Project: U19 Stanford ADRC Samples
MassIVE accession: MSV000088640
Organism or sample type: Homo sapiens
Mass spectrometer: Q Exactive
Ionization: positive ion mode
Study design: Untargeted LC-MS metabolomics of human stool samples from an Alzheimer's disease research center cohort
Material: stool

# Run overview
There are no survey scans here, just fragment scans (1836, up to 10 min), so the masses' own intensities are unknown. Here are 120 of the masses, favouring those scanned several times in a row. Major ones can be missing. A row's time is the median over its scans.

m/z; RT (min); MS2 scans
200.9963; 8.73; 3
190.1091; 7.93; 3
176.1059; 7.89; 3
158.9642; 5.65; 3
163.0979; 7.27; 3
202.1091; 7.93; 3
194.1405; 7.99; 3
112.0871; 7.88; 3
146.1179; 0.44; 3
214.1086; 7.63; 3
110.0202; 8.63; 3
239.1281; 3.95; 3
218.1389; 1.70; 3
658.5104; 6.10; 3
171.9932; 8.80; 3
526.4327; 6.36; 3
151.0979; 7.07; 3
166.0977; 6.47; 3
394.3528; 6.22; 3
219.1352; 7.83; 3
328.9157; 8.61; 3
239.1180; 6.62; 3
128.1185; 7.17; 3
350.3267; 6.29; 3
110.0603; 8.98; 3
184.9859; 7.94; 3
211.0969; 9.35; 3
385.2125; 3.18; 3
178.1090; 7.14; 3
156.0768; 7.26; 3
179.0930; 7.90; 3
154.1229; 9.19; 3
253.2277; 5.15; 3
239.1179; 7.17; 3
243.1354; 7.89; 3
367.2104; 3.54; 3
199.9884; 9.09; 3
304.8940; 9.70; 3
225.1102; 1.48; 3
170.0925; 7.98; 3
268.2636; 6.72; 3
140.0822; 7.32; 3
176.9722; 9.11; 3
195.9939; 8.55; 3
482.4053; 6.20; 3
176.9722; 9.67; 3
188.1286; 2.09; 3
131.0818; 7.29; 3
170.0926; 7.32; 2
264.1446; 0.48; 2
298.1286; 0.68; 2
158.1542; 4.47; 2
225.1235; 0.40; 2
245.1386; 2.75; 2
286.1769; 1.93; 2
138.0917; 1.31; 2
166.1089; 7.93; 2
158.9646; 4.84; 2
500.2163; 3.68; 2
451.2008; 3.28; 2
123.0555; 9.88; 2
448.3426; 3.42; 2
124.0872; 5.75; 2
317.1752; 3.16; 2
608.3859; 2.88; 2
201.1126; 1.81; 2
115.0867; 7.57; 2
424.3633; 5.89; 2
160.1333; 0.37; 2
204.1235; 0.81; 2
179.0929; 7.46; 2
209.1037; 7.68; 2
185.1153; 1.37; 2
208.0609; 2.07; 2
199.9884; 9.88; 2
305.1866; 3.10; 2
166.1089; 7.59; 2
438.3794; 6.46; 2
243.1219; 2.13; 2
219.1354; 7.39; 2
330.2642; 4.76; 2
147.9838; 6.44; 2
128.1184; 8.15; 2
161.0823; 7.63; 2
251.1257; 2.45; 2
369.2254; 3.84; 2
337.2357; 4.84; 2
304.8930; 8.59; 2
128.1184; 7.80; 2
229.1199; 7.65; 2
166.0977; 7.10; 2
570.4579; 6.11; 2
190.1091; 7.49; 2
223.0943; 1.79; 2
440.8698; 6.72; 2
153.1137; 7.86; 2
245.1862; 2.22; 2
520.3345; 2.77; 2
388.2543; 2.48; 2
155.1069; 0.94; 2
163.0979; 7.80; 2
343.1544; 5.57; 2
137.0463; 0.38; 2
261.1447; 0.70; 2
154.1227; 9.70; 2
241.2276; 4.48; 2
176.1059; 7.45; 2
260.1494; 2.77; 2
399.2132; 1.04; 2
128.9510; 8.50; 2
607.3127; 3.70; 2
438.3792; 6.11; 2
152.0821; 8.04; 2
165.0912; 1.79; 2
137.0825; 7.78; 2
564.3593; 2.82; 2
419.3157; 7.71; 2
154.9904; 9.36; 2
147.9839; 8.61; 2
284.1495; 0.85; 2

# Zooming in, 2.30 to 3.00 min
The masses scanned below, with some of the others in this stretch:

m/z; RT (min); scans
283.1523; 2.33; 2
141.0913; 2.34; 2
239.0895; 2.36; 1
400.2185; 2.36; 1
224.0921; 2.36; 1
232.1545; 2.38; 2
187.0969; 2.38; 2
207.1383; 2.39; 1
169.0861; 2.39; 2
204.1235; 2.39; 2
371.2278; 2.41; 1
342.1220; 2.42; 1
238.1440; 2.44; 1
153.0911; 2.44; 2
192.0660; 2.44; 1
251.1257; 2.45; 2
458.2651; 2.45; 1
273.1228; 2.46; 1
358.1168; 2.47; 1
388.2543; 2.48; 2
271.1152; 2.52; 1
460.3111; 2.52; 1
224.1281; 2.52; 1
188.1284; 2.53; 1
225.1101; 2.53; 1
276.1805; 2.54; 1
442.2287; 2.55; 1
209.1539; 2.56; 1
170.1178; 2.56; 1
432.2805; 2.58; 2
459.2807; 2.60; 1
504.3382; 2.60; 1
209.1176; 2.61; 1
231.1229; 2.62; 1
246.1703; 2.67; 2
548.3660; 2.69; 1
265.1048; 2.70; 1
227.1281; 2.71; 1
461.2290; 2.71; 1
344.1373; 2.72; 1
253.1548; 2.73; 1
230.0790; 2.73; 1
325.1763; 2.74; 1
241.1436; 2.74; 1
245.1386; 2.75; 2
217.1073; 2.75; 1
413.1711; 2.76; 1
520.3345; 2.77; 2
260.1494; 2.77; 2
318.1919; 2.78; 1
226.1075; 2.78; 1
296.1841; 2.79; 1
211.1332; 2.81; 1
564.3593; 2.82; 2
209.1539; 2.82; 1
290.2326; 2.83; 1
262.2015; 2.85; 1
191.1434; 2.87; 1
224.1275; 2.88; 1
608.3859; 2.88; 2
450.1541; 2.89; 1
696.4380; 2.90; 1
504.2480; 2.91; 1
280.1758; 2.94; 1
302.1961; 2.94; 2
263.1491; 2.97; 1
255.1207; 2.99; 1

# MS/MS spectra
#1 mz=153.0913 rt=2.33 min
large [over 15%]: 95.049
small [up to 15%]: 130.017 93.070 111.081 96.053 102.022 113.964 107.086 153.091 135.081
C9H13O2+; most likely C9H12O2 as [M+H]+. No structure assigned. Confidence 0.91.
Peak assignments: 93.070: C7H9+; 95.049: C6H7O+; 107.086: C8H11+; 111.081: C7H11O+; 153.091: C9H13O2+ precursor

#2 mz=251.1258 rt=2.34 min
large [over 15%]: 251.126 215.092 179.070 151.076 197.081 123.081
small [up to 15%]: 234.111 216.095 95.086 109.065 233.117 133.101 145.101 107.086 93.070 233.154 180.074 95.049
Ion formula C12H20NaO4+; adduct and structure open. Another ion of the same compound would help confirm this.

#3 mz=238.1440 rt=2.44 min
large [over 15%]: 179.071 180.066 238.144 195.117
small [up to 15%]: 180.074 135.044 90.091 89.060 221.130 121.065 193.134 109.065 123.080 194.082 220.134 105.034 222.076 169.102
Ion formula C13H20NO3+; adduct and structure open. Confidence 0.97.
Peak assignments: 105.034: C7H5O+; 109.065: C7H9O+; 121.065: C8H9O+; 123.080: C8H11O+; 135.044: C8H7O2+; 179.071: C10H11O3+; 180.066: C9H10NO3+; 194.082: C10H12NO3+; 220.134: C13H18NO2+; 238.144: C13H20NO3+ precursor

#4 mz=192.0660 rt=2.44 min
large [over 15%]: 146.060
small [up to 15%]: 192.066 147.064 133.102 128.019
Tentatively 5-hydroxyindole-3-acetic acid, O=C(O)Cc1c[nH]c2ccc(O)cc12 (C10H9NO3, [M+H]+). Confidence 0.56.
Peak assignments: 146.060: C9H8NO+; 192.066: C10H10NO3+ precursor
Possible structures for C10H9NO3 [M+H]+ (probability): 0.56 5-hydroxyindole-3-acetic acid, O=C(O)Cc1c[nH]c2ccc(O)cc12; 0.07 (2-oxo-2,3-dihydro-1H-indol-3-yl)acetic acid, O=C(O)CC1C(O)=Nc2ccccc21; 0.37 other

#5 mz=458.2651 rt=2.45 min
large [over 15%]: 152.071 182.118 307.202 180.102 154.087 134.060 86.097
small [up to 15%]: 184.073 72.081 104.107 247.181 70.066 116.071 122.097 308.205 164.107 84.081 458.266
Tentative composition C25H36N3O5+. Confidence 0.56.
Peak assignments: 70.066: C4H8N+; 72.081: C4H10N+; 84.081: C5H10N+; 86.097: C5H12N+; 104.107: C5H14NO+; 116.071: C5H10NO2+; 122.097: C8H12N+; 134.060: C8H8NO+; 152.071: C8H10NO2+; 154.087: C8H12NO2+; 164.107: C10H14NO+; 180.102: C10H14NO2+; 182.118: C10H16NO2+; 247.181: C15H23N2O+; 307.202: C17H27N2O3+; 458.266: C25H36N3O5+ precursor

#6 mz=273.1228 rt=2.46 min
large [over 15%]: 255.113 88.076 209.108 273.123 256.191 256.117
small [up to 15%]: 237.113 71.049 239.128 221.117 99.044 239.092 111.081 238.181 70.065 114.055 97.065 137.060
C15H17N2O3+; most likely C15H16N2O3 as [M+H]+. No structure assigned. This scan alone may not settle the call. Confidence 0.81.
Peak assignments: 70.065: C4H8N+; 71.049: C4H7O+; 88.076: C4H10NO+; 97.065: C6H9O+; 99.044: C5H7O2+; 111.081: C7H11O+; 114.055: C5H8NO2+; 137.060: C8H9O2+; 209.108: C14H13N2+; 255.113: C15H15N2O2+; 273.123: C15H17N2O3+ precursor

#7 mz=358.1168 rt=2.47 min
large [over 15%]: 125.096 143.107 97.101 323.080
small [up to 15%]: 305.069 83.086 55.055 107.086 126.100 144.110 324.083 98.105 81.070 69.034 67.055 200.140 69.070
C12H24NO9S+; most likely C12H20O9S as [M+NH4]+. No structure assigned. Another ion of the same compound would help confirm this. Confidence 0.77.
Peak assignments: 55.055: C4H7+; 69.034: C4H5O+; 81.070: C6H9+; 83.086: C6H11+; 97.101: C7H13+; 107.086: C8H11+; 125.096: C8H13O+; 143.107: C8H15O2+; 305.069: C12H17O7S+; 323.080: C12H19O8S+

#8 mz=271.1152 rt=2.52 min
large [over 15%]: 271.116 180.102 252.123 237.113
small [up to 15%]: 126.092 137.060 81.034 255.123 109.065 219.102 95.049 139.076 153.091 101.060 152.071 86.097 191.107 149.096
Low-mass fragments fit 152.071 C8H10NO2+, 126.092 C7H12NO+, 109.065 C7H9O+, 101.060 C5H9O2+, 95.049 C6H7O+, 86.097 C5H12N+, 81.034 C5H5O+. Often a marker: 86.097 (leucine or isoleucine immonium); isomers are possible.

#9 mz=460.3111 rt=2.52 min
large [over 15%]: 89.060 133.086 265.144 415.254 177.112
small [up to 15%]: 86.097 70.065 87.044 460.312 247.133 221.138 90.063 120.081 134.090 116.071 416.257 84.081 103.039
Tentatively PEG-10EO, CCOCCOCCOCCOCCOCCOCCOCCOCCOCCO (C20H42O10, [M+NH4]+). Confidence 0.52. Likely class: Organooxygen compounds.
Peak assignments: 87.044: C4H7O2+; 89.060: C4H9O2+; 133.086: C6H13O3+; 177.112: C8H17O4+; 221.138: C10H21O5+; 247.133: C15H19O3+; 415.254: C18H39O10+; 460.312: C20H46NO10+ precursor
Possible structures for C20H42O10 [M+NH4]+ (probability): 0.52 PEG-10EO, CCOCCOCCOCCOCCOCCOCCOCCOCCOCCO; 0.48 other

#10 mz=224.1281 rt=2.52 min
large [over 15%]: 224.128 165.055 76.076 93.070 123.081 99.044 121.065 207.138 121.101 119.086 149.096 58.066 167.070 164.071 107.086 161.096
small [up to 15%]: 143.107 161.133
Tentative composition C12H18NO3+. Confidence 0.83.
Peak assignments: 58.066: C3H8N+; 76.076: C3H10NO+; 93.070: C7H9+; 99.044: C5H7O2+; 107.086: C8H11+; 119.086: C9H11+; 121.065: C8H9O+; 121.101: C9H13+; 123.081: C8H11O+; 143.107: C8H15O2+; 149.096: C10H13O+; 161.096: C11H13O+; 164.071: C9H10NO2+; 165.055: C9H9O3+; 167.070: C9H11O3+; 224.128: C12H18NO3+ precursor

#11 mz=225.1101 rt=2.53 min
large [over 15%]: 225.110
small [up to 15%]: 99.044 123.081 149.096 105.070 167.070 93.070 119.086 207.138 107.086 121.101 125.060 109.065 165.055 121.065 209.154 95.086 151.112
Tentative composition C10H18NaO4+. This spectrum alone may not be enough to confirm it. Confidence 0.67.
Peak assignments: 93.070: C7H9+; 95.086: C7H11+; 99.044: C5H7O2+; 105.070: C8H9+; 107.086: C8H11+; 109.065: C7H9O+; 119.086: C9H11+; 121.065: C8H9O+; 121.101: C9H13+; 123.081: C8H11O+; 125.060: C7H9O2+; 149.096: C10H13O+; 151.112: C10H15O+; 225.110: C10H18NaO4+ precursor

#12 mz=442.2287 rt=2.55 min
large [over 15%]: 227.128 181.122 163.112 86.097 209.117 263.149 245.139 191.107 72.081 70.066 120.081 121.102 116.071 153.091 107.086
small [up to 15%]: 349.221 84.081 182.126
Ion formula C18H36NO11+; adduct and structure open. Confidence 0.99.
Peak assignments: 107.086: C8H11+; 121.102: C9H13+; 153.091: C9H13O2+; 163.112: C11H15O+; 181.122: C11H17O2+; 191.107: C12H15O2+; 209.117: C12H17O3+; 227.128: C12H19O4+; 245.139: C12H21O5+; 263.149: C12H23O6+

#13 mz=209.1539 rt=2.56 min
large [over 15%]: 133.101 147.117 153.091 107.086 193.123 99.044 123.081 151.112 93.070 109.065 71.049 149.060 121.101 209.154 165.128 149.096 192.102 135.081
Ion formula C13H21O2+; adduct and structure open. Confidence 1.00.
Peak assignments: 71.049: C4H7O+; 93.070: C7H9+; 99.044: C5H7O2+; 107.086: C8H11+; 109.065: C7H9O+; 121.101: C9H13+; 123.081: C8H11O+; 133.101: C10H13+; 135.081: C9H11O+; 147.117: C11H15+; 149.096: C10H13O+; 151.112: C10H15O+; 153.091: C9H13O2+; 165.128: C11H17O+; 193.123: C12H17O2+; 209.154: C13H21O2+ precursor

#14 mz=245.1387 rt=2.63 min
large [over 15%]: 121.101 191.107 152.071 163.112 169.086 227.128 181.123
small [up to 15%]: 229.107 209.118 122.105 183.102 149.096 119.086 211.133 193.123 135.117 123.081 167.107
C12H21O5+; most likely C12H20O5 as [M+H]+. No structure assigned. Confidence 0.95.
Peak assignments: 119.086: C9H11+; 121.101: C9H13+; 123.081: C8H11O+; 135.117: C10H15+; 149.096: C10H13O+; 163.112: C11H15O+; 167.107: C10H15O2+; 169.086: C9H13O3+; 181.123: C11H17O2+; 183.102: C10H15O3+; 191.107: C12H15O2+; 209.118: C12H17O3+; 227.128: C12H19O4+; 229.107: C11H17O5+

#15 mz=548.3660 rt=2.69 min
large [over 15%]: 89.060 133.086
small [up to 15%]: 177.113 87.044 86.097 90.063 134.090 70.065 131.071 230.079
C24H54NO12+; most likely C24H50O12 as [M+NH4]+. No structure assigned. Confidence 0.93.
Peak assignments: 87.044: C4H7O2+; 89.060: C4H9O2+; 131.071: C6H11O3+; 133.086: C6H13O3+; 177.113: C8H17O4+
Possible structures for C24H50O12 [M+NH4]+ (probability): 0.13 CCOCCOCCOCCOCCOCCOCCOCCOCCOCCOCCOCCO (in silico); 0.87 other

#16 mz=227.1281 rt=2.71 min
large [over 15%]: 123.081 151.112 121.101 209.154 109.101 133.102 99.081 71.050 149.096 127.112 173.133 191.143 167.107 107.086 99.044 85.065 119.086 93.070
Comes out with scan 14, and the two masses fit one molecule, C12H20O5, as [M+H]+ there and [M+H-H2O]+ here. That would make the ion C12H19O4+.
Peak assignments: 71.050: C4H7O+; 85.065: C5H9O+; 93.070: C7H9+; 99.044: C5H7O2+; 99.081: C6H11O+; 107.086: C8H11+; 109.101: C8H13+; 119.086: C9H11+; 121.101: C9H13+; 123.081: C8H11O+; 127.112: C8H15O+; 133.102: C10H13+; 149.096: C10H13O+; 151.112: C10H15O+; 167.107: C10H15O2+

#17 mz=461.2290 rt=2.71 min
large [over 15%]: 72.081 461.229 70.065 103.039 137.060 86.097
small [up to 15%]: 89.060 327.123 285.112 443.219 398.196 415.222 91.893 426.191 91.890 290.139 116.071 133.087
Tentative composition C24H33N2O7+. Confidence 0.83.
Peak assignments: 70.065: C4H8N+; 72.081: C4H10N+; 86.097: C5H12N+; 103.039: C4H7O3+; 116.071: C5H10NO2+; 137.060: C8H9O2+; 285.112: C17H17O4+; 290.139: C16H20NO4+; 327.123: C19H19O5+; 398.196: C23H28NO5+; 415.222: C23H31N2O5+; 426.191: C24H28NO6+; 443.219: C24H31N2O6+; 461.229: C24H33N2O7+ precursor

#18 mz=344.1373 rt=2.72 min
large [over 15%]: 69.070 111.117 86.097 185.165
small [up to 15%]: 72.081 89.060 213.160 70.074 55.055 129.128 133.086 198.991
Low-mass fragments fit 111.117 C8H15+, 89.060 C4H9O2+, 86.097 C5H12N+, 72.081 C4H10N+, 69.070 C5H9+, 55.055 C4H7+. Often a marker: 86.097 (leucine or isoleucine immonium); isomers are possible. Ranked ion formulas (unconfirmed): C12H26NO8S+ 0.15.

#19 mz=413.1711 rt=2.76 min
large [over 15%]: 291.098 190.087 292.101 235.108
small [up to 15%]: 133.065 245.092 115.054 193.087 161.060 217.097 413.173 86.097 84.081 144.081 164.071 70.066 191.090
C22H25N2O6+; most likely C22H24N2O6 as [M+H]+. No structure assigned. Confidence 0.95.
Peak assignments: 86.097: C5H12N+; 115.054: C9H7+; 133.065: C9H9O+; 161.060: C10H9O2+; 190.087: C11H12NO2+; 193.087: C11H13O3+; 217.097: C12H13N2O2+; 235.108: C12H15N2O3+; 245.092: C13H13N2O3+; 291.098: C14H15N2O5+; 413.173: C22H25N2O6+ precursor
Possible structures for C22H24N2O6 [M+H]+ (probability): 0.19 O=C(O)CN1C(=O)C(NC(CC(O)c2ccccc2)C(=O)O)CCc2ccccc21 (in silico); 0.81 other

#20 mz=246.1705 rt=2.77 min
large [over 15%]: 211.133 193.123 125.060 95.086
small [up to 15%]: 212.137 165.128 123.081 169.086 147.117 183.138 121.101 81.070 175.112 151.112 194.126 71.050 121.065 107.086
Ion formula C12H24NO4+; adduct and structure open. Confidence 1.00.
Peak assignments: 71.050: C4H7O+; 81.070: C6H9+; 95.086: C7H11+; 107.086: C8H11+; 121.065: C8H9O+; 121.101: C9H13+; 123.081: C8H11O+; 125.060: C7H9O2+; 147.117: C11H15+; 151.112: C10H15O+; 165.128: C11H17O+; 169.086: C9H13O3+; 175.112: C12H15O+; 183.138: C11H19O2+; 193.123: C12H17O2+; 211.133: C12H19O3+

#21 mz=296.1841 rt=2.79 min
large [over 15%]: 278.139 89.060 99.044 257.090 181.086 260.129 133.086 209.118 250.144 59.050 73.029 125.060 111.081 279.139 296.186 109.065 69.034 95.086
Tentative composition C14H27NNaO4+. Another ion of the same compound would help confirm this. Confidence 0.76.
Peak assignments: 59.050: C3H7O+; 69.034: C4H5O+; 73.029: C3H5O2+; 95.086: C7H11+; 99.044: C5H7O2+; 109.065: C7H9O+; 111.081: C7H11O+; 125.060: C7H9O2+; 209.118: C12H17O3+; 296.186: C14H27NNaO4+ precursor

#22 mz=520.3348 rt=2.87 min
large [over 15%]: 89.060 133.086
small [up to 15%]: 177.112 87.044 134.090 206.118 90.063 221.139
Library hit: undecaethylene glycol; C22H46O12; [M+NH4]+; C(O)COCCOCCOCCOCCOCCOCCOCCOCCOCCOCCO.
Peak assignments: 87.044: C4H7O2+; 89.060: C4H9O2+; 133.086: C6H13O3+; 177.112: C8H17O4+; 221.139: C10H21O5+

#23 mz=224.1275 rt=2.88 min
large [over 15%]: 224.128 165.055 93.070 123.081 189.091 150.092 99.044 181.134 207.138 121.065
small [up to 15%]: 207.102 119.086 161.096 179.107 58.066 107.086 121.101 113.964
Ion formula C12H18NO3+; adduct and structure open. Confidence 0.98.
Peak assignments: 58.066: C3H8N+; 93.070: C7H9+; 99.044: C5H7O2+; 107.086: C8H11+; 119.086: C9H11+; 121.065: C8H9O+; 121.101: C9H13+; 123.081: C8H11O+; 150.092: C9H12NO+; 161.096: C11H13O+; 165.055: C9H9O3+; 179.107: C11H15O2+; 189.091: C12H13O2+; 207.102: C12H15O3+; 224.128: C12H18NO3+ precursor

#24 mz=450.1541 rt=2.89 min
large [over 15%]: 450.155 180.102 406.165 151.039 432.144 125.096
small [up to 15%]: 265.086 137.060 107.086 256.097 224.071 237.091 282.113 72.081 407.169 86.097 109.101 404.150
C25H24NO7+; most likely C25H23NO7 as [M+H]+. No structure assigned. Confidence 0.89.
Peak assignments: 72.081: C4H10N+; 86.097: C5H12N+; 107.086: C8H11+; 109.101: C8H13+; 125.096: C8H13O+; 137.060: C8H9O2+; 151.039: C8H7O3+; 180.102: C10H14NO2+; 224.071: C14H10NO2+; 237.091: C16H13O2+; 256.097: C15H14NO3+; 265.086: C17H13O3+; 282.113: C17H16NO3+; 404.150: C24H22NO5+; 406.165: C24H24NO5+; 432.144: C25H22NO6+; 450.155: C25H24NO7+ precursor

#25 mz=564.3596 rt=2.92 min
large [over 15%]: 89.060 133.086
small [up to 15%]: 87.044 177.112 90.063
Tentative: dodecaethylene glycol (C24H50O13, [M+NH4]+), OCCOCCOCCOCCOCCOCCOCCOCCOCCOCCOCCOCCO, or a close isomer.
Peak assignments: 87.044: C4H7O2+; 89.060: C4H9O2+; 133.086: C6H13O3+; 177.112: C8H17O4+

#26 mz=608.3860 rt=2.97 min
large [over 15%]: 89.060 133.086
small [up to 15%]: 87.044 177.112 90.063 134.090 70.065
[M+NH4]+ of C26H54O14. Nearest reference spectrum HO-PEG13-OH, OCCOCCOCCOCCOCCOCCOCCOCCOCCOCCOCCOCCOCCO; the fit is partial, so an isomer is as likely.
Peak assignments: 87.044: C4H7O2+; 89.060: C4H9O2+; 133.086: C6H13O3+; 177.112: C8H17O4+

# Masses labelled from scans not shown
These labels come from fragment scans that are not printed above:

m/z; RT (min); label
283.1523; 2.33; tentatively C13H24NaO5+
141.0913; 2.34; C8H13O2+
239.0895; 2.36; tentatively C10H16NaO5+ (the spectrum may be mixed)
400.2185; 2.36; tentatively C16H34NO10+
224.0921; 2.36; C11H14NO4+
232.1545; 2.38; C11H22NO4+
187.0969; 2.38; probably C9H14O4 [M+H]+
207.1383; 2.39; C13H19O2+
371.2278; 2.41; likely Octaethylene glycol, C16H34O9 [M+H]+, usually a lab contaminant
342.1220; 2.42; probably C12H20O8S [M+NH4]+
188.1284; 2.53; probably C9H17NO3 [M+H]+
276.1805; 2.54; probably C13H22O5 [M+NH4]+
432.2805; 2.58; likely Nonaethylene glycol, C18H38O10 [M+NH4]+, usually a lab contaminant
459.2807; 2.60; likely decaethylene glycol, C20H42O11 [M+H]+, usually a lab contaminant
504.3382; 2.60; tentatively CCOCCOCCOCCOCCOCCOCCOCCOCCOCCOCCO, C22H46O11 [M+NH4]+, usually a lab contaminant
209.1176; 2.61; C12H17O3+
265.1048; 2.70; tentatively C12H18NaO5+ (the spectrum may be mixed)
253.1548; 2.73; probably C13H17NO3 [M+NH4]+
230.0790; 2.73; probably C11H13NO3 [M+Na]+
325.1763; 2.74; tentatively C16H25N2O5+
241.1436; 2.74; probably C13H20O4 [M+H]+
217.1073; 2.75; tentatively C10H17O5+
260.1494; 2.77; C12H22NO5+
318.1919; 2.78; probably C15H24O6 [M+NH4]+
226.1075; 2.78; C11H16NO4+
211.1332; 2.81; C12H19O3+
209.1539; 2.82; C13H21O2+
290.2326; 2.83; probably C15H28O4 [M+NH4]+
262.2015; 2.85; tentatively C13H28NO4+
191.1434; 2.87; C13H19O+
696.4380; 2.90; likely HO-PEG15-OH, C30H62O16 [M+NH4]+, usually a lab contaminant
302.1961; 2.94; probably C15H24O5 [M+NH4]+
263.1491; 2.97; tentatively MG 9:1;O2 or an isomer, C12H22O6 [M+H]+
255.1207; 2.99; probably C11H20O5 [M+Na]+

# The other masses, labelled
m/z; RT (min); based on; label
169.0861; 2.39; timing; probably [M+H-H2O]+ of the molecule that gives 187.0969 (C9H14O4)
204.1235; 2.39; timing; probably [M+NH4]+ of the molecule that gives 187.0969 (C9H14O4)
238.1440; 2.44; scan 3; C13H20NO3+
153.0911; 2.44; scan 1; probably C9H12O2 [M+H]+
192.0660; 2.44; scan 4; tentatively 5-hydroxyindole-3-acetic acid, C10H9NO3 [M+H]+
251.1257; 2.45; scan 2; probably C12H20NaO4+
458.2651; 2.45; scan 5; tentatively C25H36N3O5+
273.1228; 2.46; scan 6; probably C15H16N2O3 [M+H]+
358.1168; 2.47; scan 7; probably C12H20O9S [M+NH4]+
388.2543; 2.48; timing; probably [M+NH4]+ of the molecule that gives 371.2278 (likely Octaethylene glycol), usually a lab contaminant
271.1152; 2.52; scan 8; not assigned
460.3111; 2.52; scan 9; tentatively PEG-10EO, C20H42O10 [M+NH4]+, usually a lab contaminant
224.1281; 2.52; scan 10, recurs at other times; tentatively C12H18NO3+ (perhaps background, or a peak's tail)
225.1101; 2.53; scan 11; tentatively C10H18NaO4+
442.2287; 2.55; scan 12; C18H36NO11+
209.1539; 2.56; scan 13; C13H21O2+
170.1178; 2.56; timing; probably [M+H-H2O]+ of the molecule that gives 188.1284 (C9H17NO3)
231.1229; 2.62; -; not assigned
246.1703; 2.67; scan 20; C12H24NO4+
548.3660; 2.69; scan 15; probably C24H50O12 [M+NH4]+, in a PEG-type series, so probably a contaminant
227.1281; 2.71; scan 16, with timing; probably [M+H-H2O]+ of the molecule that gives 245.1386 (C12H20O5)
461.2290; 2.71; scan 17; tentatively C24H33N2O7+
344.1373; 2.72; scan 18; not assigned
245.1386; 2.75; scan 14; probably C12H20O5 [M+H]+
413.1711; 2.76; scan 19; probably C22H24N2O6 [M+H]+
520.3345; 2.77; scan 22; putatively undecaethylene glycol, C22H46O12 [M+NH4]+, usually a lab contaminant
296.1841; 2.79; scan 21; tentatively C14H27NNaO4+
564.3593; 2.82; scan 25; tentatively dodecaethylene glycol or an isomer, C24H50O13 [M+NH4]+, usually a lab contaminant
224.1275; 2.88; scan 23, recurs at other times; C12H18NO3+ (perhaps background, or a peak's tail)
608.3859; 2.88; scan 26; tentatively HO-PEG13-OH or an isomer, C26H54O14 [M+NH4]+, usually a lab contaminant
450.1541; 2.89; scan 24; probably C25H23NO7 [M+H]+
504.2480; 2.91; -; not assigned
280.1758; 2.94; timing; probably [M+NH4]+ of the molecule that gives 263.1491 (tentatively MG 9:1;O2 or an isomer)

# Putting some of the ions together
- At 2.38 min, 3 masses probably come from one molecule, C9H14O4: 187.0969 [M+H]+, 204.1235 [M+NH4]+ and 169.0861 [M+H-H2O]+.
- At 2.41 min, 2 masses probably come from one molecule, likely Octaethylene glycol (C16H34O9), usually a lab contaminant: 371.2278 [M+H]+ and 388.2543 [M+NH4]+.
- At 2.53 min, 2 masses probably come from one molecule, C9H17NO3: 188.1284 [M+H]+ and 170.1178 [M+H-H2O]+.
- At 2.75 min, 2 masses probably come from one molecule, C12H20O5: 245.1386 [M+H]+ and 227.1281 [M+H-H2O]+.
- At 2.97 min, 2 masses probably come from one molecule, tentatively MG 9:1;O2 or an isomer (C12H22O6): 263.1491 [M+H]+ and 280.1758 [M+NH4]+.